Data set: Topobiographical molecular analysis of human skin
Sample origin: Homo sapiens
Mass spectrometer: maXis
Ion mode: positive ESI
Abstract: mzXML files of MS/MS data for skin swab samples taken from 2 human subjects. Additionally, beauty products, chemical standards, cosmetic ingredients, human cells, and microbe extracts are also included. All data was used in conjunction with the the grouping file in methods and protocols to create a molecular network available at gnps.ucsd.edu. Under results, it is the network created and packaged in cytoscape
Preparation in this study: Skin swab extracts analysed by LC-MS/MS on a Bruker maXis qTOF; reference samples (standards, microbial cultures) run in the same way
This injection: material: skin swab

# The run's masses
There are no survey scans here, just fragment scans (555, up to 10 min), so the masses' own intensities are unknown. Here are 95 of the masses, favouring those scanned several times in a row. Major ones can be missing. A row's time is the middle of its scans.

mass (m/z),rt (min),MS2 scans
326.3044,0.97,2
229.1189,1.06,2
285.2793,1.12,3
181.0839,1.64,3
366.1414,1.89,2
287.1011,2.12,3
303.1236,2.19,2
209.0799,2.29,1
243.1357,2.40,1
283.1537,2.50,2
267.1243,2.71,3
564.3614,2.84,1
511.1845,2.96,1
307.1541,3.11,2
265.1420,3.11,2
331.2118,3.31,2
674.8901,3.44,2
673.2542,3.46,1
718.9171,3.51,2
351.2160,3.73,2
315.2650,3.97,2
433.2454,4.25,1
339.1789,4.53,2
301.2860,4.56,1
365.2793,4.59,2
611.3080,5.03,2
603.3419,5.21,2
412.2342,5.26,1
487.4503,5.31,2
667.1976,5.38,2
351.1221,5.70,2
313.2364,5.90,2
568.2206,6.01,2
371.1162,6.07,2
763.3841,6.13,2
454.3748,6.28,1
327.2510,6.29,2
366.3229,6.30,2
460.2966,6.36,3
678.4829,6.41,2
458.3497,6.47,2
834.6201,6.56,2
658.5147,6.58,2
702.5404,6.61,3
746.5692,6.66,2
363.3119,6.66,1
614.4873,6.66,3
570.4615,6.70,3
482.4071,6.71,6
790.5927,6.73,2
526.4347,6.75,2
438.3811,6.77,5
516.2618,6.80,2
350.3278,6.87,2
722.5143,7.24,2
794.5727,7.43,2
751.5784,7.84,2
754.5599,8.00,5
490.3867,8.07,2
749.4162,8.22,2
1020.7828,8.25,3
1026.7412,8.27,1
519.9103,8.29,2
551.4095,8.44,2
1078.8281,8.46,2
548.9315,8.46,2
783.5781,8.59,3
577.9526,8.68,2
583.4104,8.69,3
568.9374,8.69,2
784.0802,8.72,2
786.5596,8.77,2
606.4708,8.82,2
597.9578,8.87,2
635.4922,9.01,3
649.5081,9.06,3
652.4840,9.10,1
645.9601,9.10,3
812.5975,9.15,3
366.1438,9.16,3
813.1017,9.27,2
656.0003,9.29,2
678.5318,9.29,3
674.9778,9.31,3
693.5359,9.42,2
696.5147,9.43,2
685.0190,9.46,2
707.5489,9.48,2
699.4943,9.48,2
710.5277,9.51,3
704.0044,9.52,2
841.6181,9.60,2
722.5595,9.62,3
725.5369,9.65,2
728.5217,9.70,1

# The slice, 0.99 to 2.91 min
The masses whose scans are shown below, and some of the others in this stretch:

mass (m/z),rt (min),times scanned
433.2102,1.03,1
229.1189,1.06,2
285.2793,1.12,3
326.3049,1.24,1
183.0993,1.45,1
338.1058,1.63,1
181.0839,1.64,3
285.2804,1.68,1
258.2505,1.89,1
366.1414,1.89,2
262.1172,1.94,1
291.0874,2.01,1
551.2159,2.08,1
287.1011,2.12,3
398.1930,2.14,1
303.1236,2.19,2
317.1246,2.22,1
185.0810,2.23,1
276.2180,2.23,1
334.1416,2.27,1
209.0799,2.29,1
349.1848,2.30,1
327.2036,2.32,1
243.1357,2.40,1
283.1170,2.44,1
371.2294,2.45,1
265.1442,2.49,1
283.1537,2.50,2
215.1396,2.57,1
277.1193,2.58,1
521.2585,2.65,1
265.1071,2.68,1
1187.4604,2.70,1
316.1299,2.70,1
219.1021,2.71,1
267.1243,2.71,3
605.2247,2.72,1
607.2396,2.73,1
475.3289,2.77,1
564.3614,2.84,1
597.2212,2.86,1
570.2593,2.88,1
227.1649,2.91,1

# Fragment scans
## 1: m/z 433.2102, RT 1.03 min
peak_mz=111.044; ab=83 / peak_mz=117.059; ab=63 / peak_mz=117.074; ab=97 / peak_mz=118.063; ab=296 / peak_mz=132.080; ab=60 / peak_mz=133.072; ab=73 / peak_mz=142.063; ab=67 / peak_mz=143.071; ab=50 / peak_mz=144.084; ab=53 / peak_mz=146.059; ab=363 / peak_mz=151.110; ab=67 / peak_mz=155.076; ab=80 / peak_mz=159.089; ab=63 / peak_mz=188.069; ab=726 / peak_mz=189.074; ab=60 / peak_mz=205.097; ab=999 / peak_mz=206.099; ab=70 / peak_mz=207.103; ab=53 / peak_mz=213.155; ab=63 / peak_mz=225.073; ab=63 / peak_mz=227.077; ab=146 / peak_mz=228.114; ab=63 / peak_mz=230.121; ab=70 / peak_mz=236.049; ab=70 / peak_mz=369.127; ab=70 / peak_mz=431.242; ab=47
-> Ion C21H29N4O6+, likely [M+H]+ of C21H28N4O6; structure open.
Peak assignments:
- 228.114 C13H14N3O+
- 227.077 C8H11N4O4+
- 205.097 C11H13N2O2+
- 188.069 C11H10NO2+
- 151.110 C10H15O+
- 146.059 C9H8NO+
- 142.063 C10H8N+
- 132.080 C9H10N+
- 118.063 C8H8N+
- 111.044 C6H7O2+

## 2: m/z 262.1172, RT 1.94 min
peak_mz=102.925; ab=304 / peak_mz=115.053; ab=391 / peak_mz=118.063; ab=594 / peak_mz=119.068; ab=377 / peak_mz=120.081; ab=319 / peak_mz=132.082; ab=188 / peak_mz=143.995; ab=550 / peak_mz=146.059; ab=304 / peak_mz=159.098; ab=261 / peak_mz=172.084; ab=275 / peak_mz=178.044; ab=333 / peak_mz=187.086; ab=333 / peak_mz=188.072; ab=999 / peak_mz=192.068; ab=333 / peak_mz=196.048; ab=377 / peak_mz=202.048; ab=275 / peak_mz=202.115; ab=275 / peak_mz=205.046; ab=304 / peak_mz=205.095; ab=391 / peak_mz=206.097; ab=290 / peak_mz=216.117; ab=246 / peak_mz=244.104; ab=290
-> Tentative composition C13H16N3O3+.
Peak assignments:
- 244.104 C13H14N3O2+ loss of H2O
- 205.095 C11H13N2O2+ loss of C2H3NO
- 202.048 C11H8NO3+ loss of C2H8N2
- 196.048 C11H6N3O+
- 187.086 C11H11N2O+ loss of C2H5NO2
- 146.059 C9H8NO+
- 132.082 C9H10N+
- 120.081 C8H10N+
- 118.063 C8H8N+
- 115.053 C9H7+

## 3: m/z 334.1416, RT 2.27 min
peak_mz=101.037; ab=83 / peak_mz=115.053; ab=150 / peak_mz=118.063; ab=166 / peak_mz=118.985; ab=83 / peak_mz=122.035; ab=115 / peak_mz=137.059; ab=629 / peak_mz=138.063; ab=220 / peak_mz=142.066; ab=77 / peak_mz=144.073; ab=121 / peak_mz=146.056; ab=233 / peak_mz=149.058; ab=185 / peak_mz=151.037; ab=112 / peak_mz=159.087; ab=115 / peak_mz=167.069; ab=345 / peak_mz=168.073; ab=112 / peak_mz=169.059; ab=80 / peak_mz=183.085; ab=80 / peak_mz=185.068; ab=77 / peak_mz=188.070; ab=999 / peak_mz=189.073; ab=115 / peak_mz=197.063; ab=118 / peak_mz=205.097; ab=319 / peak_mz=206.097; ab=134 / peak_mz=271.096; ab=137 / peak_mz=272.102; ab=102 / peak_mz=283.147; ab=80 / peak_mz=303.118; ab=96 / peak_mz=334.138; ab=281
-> Tentatively Golotimod, NC(CCC(=O)NC(Cc1c[nH]c2ccccc12)C(=O)O)C(=O)O or a related isomer (C16H19N3O5, [M+H]+).
Ranked candidates for C16H19N3O5 [M+H]+:
- Golotimod, NC(CCC(=O)NC(Cc1c[nH]c2ccccc12)C(=O)O)C(=O)O 0.26
- O=C(CCCC(=O)NC(Cc1c[nH]c2ccccc12)C(=O)O)NO 0.03
- none of these 0.71
Peak assignments:
- 334.138 C16H20N3O5+ precursor
- 272.102 C14H14N3O3+ loss of C2H6O2
- 206.097 C15H12N+
- 205.097 C11H13N2O2+
- 188.070 C11H10NO2+
- 169.059 C7H9N2O3+
- 167.069 C9H11O3+
- 149.058 C9H9O2+
- 142.066 C10H8N+
- 137.059 C8H9O2+
- 118.063 C8H8N+
- 115.053 C9H7+
- 101.037 C8H5+

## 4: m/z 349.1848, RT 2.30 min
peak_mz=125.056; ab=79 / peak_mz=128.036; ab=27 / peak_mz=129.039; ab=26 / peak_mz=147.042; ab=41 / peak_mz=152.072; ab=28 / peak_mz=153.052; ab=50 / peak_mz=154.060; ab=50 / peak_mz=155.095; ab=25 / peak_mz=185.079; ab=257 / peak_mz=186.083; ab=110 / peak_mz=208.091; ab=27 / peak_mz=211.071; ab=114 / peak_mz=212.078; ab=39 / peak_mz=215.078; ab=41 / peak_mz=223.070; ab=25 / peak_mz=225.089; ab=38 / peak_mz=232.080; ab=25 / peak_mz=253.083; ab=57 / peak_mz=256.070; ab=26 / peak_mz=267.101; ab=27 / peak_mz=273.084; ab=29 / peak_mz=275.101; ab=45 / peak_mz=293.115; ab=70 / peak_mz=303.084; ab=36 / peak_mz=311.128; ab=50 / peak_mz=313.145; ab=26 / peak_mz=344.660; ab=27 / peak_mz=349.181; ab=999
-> Tentative composition C14H30NaO8+. This ion alone may not settle the call.

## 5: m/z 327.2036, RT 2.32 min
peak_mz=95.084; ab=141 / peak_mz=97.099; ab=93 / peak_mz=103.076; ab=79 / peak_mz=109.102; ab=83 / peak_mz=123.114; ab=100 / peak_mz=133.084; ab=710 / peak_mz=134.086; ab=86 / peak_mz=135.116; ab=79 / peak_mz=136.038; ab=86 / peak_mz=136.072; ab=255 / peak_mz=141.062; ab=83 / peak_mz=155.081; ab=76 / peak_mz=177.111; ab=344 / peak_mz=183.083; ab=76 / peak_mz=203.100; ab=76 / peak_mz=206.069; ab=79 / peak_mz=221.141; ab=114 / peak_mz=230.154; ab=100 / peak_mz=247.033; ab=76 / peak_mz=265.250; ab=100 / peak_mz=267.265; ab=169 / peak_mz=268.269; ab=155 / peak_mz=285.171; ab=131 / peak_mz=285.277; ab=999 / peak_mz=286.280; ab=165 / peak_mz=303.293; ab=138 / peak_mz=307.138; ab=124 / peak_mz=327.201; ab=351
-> Tentative composition C14H31O8+. This scan alone may not settle the call. Much of the strong signal is not assigned to this ion.

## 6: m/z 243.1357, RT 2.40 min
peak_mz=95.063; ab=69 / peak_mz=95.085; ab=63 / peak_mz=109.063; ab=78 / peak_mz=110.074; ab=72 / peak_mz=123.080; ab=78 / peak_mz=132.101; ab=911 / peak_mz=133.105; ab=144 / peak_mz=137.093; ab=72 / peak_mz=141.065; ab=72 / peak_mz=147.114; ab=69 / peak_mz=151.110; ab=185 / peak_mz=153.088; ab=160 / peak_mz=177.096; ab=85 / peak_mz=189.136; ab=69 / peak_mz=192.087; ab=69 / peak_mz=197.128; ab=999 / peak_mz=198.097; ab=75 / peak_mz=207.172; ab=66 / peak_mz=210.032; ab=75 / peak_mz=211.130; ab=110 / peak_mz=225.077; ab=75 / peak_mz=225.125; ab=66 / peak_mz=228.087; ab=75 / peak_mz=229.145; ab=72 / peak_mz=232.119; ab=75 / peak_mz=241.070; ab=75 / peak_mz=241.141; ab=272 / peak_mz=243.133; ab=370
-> Tentative composition C11H19N2O4+. Class: Carboxylic acids and derivatives.
Ranked candidates for C11H18N2O4 [M+H]+:
- Pyroglutamylleucine, CC(C)CC(NC(=O)C1CCC(=O)N1)C(=O)O 0.31
- PyroglutamylIsoleucine, CCC(C)C(NC(=O)C1CCC(=O)N1)C(=O)O 0.11
- none of these 0.58
Peak assignments:
- 243.133 C11H19N2O4+ precursor
- 197.128 C10H17N2O2+ loss of CH2O2
- 153.088 C9H13O2+ loss of C2H6N2O2
- 151.110 C10H15O+ loss of CH4N2O3
- 141.065 C6H9N2O2+
- 137.093 C4H13N2O3+
- 132.101 C6H14NO2+
- 123.080 C8H11O+
- 109.063 C7H9O+
- 95.085 C7H11+

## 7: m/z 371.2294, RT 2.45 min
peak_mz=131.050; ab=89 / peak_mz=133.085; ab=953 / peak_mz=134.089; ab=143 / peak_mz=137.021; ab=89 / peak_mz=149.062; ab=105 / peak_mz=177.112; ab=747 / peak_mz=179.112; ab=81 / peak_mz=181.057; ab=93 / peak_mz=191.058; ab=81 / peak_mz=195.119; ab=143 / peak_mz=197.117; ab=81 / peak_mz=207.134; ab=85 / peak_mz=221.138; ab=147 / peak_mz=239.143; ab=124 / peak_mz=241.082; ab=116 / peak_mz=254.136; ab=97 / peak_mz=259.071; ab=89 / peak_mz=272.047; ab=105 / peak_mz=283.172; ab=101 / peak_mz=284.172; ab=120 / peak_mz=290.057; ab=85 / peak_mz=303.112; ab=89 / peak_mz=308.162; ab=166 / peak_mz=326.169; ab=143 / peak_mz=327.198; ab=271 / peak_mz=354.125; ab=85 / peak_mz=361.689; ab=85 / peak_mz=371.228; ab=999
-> Tentative composition C16H35O9+.
Peak assignments:
- 371.228 C16H35O9+ precursor
- 327.198 C14H31O8+ loss of C2H4O
- 283.172 C12H27O7+ loss of C4H8O2
- 221.138 C10H21O5+
- 197.117 C11H17O3+
- 177.112 C8H17O4+
- 133.085 C6H13O3+
- 131.050 C9H7O+

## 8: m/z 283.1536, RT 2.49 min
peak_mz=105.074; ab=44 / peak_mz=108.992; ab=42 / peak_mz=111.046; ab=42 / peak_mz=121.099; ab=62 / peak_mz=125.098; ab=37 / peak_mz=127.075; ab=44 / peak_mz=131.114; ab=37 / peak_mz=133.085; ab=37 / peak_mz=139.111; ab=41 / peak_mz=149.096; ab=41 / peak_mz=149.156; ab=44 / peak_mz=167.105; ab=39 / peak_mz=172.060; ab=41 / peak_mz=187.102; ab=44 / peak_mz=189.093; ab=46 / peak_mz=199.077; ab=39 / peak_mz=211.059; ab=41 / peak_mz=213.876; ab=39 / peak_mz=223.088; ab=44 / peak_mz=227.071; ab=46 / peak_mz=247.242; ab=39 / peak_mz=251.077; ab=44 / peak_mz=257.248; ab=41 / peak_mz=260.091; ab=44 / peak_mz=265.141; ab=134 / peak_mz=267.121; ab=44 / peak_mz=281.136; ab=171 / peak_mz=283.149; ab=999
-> Tentative composition C15H23O5+.

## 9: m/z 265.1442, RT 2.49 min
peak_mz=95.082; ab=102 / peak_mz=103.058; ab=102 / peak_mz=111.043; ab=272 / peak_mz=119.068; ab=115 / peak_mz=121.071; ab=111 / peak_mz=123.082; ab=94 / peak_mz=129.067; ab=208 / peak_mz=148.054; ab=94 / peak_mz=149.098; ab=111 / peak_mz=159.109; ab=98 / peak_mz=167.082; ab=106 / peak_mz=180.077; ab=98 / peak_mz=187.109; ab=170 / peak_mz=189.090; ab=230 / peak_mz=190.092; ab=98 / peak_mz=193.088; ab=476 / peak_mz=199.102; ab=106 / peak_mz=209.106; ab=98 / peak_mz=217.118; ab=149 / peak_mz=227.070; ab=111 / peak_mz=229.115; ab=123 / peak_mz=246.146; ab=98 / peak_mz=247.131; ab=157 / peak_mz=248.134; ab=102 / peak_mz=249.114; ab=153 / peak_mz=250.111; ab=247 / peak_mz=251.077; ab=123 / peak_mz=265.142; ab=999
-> Tentative composition C15H21O4+.

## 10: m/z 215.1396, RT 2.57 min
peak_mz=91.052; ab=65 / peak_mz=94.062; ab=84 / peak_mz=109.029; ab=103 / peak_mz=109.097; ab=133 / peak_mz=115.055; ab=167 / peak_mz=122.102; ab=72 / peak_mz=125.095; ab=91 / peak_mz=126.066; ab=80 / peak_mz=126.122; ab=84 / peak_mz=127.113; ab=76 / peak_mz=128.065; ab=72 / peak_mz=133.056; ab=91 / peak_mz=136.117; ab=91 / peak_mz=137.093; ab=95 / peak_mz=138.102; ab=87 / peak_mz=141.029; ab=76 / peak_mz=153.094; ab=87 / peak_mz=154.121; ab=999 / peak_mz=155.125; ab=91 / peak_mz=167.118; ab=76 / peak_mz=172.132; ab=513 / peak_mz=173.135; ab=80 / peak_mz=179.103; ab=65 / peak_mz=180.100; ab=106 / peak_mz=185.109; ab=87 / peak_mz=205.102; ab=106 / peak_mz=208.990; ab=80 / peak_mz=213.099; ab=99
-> Tentative composition C10H19N2O3+.
Peak assignments:
- 180.100 C10H14NO2+ loss of H2O + NH3
- 172.132 C9H18NO2+ loss of HNCO
- 167.118 C9H15N2O+ loss of CH4O2
- 154.121 C9H16NO+ loss of CH3NO2
- 137.093 C4H13N2O3+ loss of C6H6
- 125.095 C8H13O+ loss of C2H6N2O2
- 115.055 C9H7+
- 109.029 C6H5O2+
- 91.052 C7H7+

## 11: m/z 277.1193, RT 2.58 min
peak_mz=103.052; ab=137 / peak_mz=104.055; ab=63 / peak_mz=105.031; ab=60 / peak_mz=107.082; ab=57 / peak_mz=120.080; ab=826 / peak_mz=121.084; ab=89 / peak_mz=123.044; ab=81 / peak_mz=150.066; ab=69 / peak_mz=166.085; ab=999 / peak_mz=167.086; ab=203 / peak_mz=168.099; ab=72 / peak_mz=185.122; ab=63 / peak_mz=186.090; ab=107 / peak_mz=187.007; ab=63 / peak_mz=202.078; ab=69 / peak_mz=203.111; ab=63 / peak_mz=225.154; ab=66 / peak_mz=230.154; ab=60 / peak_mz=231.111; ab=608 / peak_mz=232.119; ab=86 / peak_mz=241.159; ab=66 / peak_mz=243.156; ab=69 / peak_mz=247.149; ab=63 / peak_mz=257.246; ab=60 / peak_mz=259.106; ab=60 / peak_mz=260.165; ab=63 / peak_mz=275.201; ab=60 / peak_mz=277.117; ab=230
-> Ion C14H17N2O4+, likely [M+H]+ of C14H16N2O4; structure open. Class: Carboxylic acids and derivatives.
Peak assignments:
- 277.117 C14H17N2O4+ precursor
- 259.106 C14H15N2O3+ loss of H2O
- 231.111 C13H15N2O2+ loss of CH2O2
- 186.090 C12H12NO+ loss of C2H5NO3
- 168.099 C9H14NO2+
- 166.085 C9H12NO2+
- 123.044 C7H7O2+
- 120.080 C8H10N+
- 107.082 C3H11N2O2+
- 103.052 C8H7+

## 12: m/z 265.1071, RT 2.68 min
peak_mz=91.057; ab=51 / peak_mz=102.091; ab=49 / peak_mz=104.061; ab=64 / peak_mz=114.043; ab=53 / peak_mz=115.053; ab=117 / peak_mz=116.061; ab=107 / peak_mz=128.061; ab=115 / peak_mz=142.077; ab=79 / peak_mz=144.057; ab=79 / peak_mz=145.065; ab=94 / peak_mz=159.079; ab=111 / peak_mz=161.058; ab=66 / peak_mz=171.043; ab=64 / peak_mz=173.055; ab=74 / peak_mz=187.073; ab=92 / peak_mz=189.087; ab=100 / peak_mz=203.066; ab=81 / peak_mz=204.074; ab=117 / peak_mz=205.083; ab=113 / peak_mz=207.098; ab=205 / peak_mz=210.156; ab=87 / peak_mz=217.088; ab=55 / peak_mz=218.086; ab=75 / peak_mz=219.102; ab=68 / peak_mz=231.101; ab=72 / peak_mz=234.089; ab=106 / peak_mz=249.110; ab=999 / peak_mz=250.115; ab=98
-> Tentative composition C14H17O5+. This scan alone may not settle the call.

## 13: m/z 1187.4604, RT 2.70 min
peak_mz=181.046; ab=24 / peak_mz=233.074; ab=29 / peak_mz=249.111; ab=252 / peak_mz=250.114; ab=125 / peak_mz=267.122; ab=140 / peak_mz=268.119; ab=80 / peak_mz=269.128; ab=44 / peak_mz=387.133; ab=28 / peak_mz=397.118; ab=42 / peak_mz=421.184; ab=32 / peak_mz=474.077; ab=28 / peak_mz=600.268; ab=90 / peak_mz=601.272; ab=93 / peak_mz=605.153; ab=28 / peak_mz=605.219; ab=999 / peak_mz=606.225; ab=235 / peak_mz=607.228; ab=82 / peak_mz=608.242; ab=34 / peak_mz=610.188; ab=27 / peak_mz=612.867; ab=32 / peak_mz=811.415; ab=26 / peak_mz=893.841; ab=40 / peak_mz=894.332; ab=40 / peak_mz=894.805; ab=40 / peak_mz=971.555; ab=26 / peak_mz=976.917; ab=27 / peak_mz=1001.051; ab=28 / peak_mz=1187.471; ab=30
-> Ion formula C56H76NaO26+; adduct and structure open. This scan alone may not settle the call. Much of the strong signal is not assigned to this ion.

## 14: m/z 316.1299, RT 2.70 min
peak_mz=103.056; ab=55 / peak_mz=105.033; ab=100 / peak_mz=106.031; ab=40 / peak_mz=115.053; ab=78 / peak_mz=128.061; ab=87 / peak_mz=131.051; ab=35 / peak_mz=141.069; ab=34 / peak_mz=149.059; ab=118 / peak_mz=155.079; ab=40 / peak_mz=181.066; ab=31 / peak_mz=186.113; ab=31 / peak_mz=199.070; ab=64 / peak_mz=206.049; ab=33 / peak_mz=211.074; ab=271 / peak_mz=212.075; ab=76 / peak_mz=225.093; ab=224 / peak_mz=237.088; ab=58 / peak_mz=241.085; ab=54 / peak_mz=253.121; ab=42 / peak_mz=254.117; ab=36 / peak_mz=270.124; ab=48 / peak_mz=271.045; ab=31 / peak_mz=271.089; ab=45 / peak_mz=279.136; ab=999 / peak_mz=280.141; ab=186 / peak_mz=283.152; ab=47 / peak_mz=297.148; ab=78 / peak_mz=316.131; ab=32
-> Reads as metal adduct ion.

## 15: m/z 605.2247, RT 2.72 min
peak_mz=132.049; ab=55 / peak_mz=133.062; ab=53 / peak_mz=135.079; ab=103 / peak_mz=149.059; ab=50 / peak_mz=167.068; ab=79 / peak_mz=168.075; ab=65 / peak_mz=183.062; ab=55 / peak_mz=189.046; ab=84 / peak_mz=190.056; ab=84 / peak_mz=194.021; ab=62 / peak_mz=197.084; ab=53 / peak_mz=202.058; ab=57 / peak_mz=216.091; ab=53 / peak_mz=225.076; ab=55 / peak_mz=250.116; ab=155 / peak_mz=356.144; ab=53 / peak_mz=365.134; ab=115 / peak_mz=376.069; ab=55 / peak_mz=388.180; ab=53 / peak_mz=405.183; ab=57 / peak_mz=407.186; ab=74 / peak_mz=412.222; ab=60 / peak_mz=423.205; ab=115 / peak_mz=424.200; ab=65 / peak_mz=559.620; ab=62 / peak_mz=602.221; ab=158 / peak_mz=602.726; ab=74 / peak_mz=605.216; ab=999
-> Tentative composition C28H38NaO13+. This scan alone may not settle the call.
Ranked candidates for C28H38O13 [M+Na]+:
- Lyoniresinol 9'-glucoside, COc1cc(C2c3c(cc(OC)c(O)c3OC)CC(CO)C2COC2OC(CO)C(O)C(O)C2O)cc(OC)c1O 0.36
- none of these 0.64
Peak assignments:
- 605.216 C28H38NaO13+ precursor
- 365.134 C20H22NaO5+
- 225.076 C11H13O5+
- 149.059 C9H9O2+
- 135.079 C9H11O+
- 133.062 C7H10NaO+

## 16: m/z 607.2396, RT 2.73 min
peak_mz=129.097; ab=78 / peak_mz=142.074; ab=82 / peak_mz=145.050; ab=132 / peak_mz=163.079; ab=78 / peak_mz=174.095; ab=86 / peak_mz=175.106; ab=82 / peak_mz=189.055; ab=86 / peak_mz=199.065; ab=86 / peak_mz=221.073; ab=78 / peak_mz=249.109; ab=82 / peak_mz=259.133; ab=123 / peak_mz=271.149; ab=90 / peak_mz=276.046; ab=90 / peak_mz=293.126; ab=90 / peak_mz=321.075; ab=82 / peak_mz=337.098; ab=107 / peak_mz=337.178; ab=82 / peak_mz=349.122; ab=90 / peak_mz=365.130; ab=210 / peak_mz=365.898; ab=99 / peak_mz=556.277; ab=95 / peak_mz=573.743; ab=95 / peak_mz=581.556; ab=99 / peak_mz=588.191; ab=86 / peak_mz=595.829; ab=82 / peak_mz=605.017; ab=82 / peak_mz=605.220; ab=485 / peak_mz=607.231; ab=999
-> Tentative composition C28H40NaO13+. This ion alone may not settle the call.
Peak assignments:
- 607.231 C28H40NaO13+ precursor
- 349.122 C16H22NaO7+
- 337.098 C9H21O13+
- 259.133 C16H19O3+
- 189.055 C11H9O3+
- 175.106 C10H16NaO+
- 145.050 C6H9O4+

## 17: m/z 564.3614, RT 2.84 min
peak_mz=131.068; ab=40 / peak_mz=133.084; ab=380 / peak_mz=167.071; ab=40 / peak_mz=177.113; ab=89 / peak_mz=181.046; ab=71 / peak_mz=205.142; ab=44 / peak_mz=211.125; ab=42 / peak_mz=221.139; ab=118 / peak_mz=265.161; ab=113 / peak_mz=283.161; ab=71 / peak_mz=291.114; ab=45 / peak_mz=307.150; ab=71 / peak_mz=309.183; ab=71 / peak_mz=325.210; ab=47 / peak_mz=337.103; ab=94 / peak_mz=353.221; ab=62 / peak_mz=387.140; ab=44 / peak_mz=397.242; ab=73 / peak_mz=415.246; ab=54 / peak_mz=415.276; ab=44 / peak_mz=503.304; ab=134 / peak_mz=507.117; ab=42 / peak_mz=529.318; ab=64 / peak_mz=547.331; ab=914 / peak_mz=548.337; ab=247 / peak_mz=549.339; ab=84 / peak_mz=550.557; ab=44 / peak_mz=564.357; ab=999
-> Likely dodecaethylene glycol, OCCOCCOCCOCCOCCOCCOCCOCCOCCOCCOCCOCCO (C24H50O13, [M+NH4]+). Class: Organooxygen compounds.
Ranked candidates for C24H50O13 [M+NH4]+:
- dodecaethylene glycol, OCCOCCOCCOCCOCCOCCOCCOCCOCCOCCOCCOCCO 0.75
- none of these 0.25
Peak assignments:
- 564.357 C24H54NO13+ precursor
- 547.331 C24H51O13+ loss of NH3
- 529.318 C24H49O12+ loss of H2O + NH3
- 503.304 C22H47O12+ (*OCCOCCOCCOCCOCCOCCOCCOCCOCCOCCOCCO)
- 309.183 C21H25O2+
- 265.161 C12H25O6+ (*CCOCCOCCOCCOCCOCCO)
- 221.139 C10H21O5+ (*CCOCCOCCOCCOCCO)
- 205.142 C10H21O4+
- 181.046 C9H9O4+
- 177.113 C8H17O4+ (*CCOCCOCCOCCO)
- 133.084 C6H13O3+ (*CCOCCOCCO)
- 131.068 C6H11O3+

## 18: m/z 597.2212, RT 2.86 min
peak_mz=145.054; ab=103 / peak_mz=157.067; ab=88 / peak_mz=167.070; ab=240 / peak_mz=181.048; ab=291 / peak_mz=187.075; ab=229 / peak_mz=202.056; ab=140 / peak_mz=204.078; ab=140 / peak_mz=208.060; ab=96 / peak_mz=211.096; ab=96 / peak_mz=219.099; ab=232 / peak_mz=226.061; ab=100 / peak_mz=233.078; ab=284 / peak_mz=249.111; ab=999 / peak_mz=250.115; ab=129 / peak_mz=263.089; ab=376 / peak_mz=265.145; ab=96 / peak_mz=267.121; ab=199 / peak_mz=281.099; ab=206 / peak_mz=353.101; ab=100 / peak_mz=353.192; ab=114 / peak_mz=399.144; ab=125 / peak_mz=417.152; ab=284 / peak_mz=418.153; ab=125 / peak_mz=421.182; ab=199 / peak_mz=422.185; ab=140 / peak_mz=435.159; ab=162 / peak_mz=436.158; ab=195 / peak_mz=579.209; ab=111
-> Tentative composition C28H37O14+.
Peak assignments:
- 579.209 C28H35O13+ loss of H2O
- 435.159 C22H27O9+
- 421.182 C22H29O8+
- 417.152 C22H25O8+
- 281.099 C14H17O6+
- 267.121 C14H19O5+
- 265.145 C15H21O4+
- 263.089 C14H15O5+
- 249.111 C14H17O4+
- 233.078 C13H13O4+
- 219.099 C13H15O3+
- 211.096 C11H15O4+
- 187.075 C12H11O2+
- 181.048 C9H9O4+
- 167.070 C9H11O3+

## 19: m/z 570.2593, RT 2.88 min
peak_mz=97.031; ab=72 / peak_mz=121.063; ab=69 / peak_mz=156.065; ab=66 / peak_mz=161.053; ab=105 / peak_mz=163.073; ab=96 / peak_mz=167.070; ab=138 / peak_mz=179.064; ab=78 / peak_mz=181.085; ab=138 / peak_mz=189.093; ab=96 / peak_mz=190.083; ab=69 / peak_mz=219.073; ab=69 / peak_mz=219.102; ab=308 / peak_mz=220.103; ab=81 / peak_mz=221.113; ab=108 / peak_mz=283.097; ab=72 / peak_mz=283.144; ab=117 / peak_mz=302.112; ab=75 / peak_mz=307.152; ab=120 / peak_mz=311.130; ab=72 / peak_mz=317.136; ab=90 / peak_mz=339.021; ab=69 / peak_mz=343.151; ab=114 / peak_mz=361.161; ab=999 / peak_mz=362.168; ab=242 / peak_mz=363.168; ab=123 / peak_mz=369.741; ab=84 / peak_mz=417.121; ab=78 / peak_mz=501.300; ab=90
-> Tentative composition C27H40NO12+. This scan alone may not settle the call.
Peak assignments:
- 362.168 C12H28NO11+
- 361.161 C20H25O6+
- 343.151 C20H23O5+
- 317.136 C18H21O5+
- 311.130 C12H23O9+
- 307.152 C17H23O5+
- 283.144 C22H19+
- 283.097 C17H15O4+
- 219.102 C13H15O3+
- 181.085 C10H13O3+
- 167.070 C9H11O3+
- 163.073 C10H11O2+
- 156.065 C7H10NO3+
- 121.063 C8H9O+

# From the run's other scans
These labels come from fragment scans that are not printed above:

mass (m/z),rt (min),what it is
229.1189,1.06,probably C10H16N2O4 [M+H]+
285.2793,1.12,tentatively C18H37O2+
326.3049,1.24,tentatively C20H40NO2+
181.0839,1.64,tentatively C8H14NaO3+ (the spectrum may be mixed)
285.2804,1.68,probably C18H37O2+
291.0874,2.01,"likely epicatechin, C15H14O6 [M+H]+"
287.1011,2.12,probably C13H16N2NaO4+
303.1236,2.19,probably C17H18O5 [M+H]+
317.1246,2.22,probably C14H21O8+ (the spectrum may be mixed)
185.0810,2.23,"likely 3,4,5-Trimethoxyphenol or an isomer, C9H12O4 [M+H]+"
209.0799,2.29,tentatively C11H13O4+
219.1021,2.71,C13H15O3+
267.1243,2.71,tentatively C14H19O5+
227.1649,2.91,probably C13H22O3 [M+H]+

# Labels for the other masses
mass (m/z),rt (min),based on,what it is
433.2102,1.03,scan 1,probably C21H28N4O6 [M+H]+
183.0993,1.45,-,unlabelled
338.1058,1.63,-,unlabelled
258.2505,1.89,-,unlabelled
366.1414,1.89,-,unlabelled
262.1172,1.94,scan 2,tentatively C13H16N3O3+
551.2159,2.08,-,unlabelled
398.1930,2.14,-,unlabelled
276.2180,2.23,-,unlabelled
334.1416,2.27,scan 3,"tentatively Golotimod or an isomer, C16H19N3O5 [M+H]+"
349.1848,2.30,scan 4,tentatively C14H30NaO8+
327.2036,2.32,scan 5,tentatively C14H31O8+ (the spectrum may be mixed)
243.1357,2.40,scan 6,tentatively C11H19N2O4+
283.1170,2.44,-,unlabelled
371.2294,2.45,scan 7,tentatively C16H35O9+
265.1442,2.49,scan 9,tentatively C15H21O4+
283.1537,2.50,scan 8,tentatively C15H23O5+
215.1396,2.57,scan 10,tentatively C10H19N2O3+
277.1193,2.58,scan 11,probably C14H16N2O4 [M+H]+
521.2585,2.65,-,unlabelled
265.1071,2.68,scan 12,tentatively C14H17O5+
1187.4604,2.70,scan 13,probably C56H76NaO26+ (the spectrum may be mixed)
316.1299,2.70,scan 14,probably a metal adduct ion
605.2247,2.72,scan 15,tentatively C28H38NaO13+
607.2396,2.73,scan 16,tentatively C28H40NaO13+
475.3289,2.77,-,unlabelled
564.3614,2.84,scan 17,"likely dodecaethylene glycol, C24H50O13 [M+NH4]+, usually a lab contaminant"
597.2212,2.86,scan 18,tentatively C28H37O14+
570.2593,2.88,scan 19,tentatively C27H40NO12+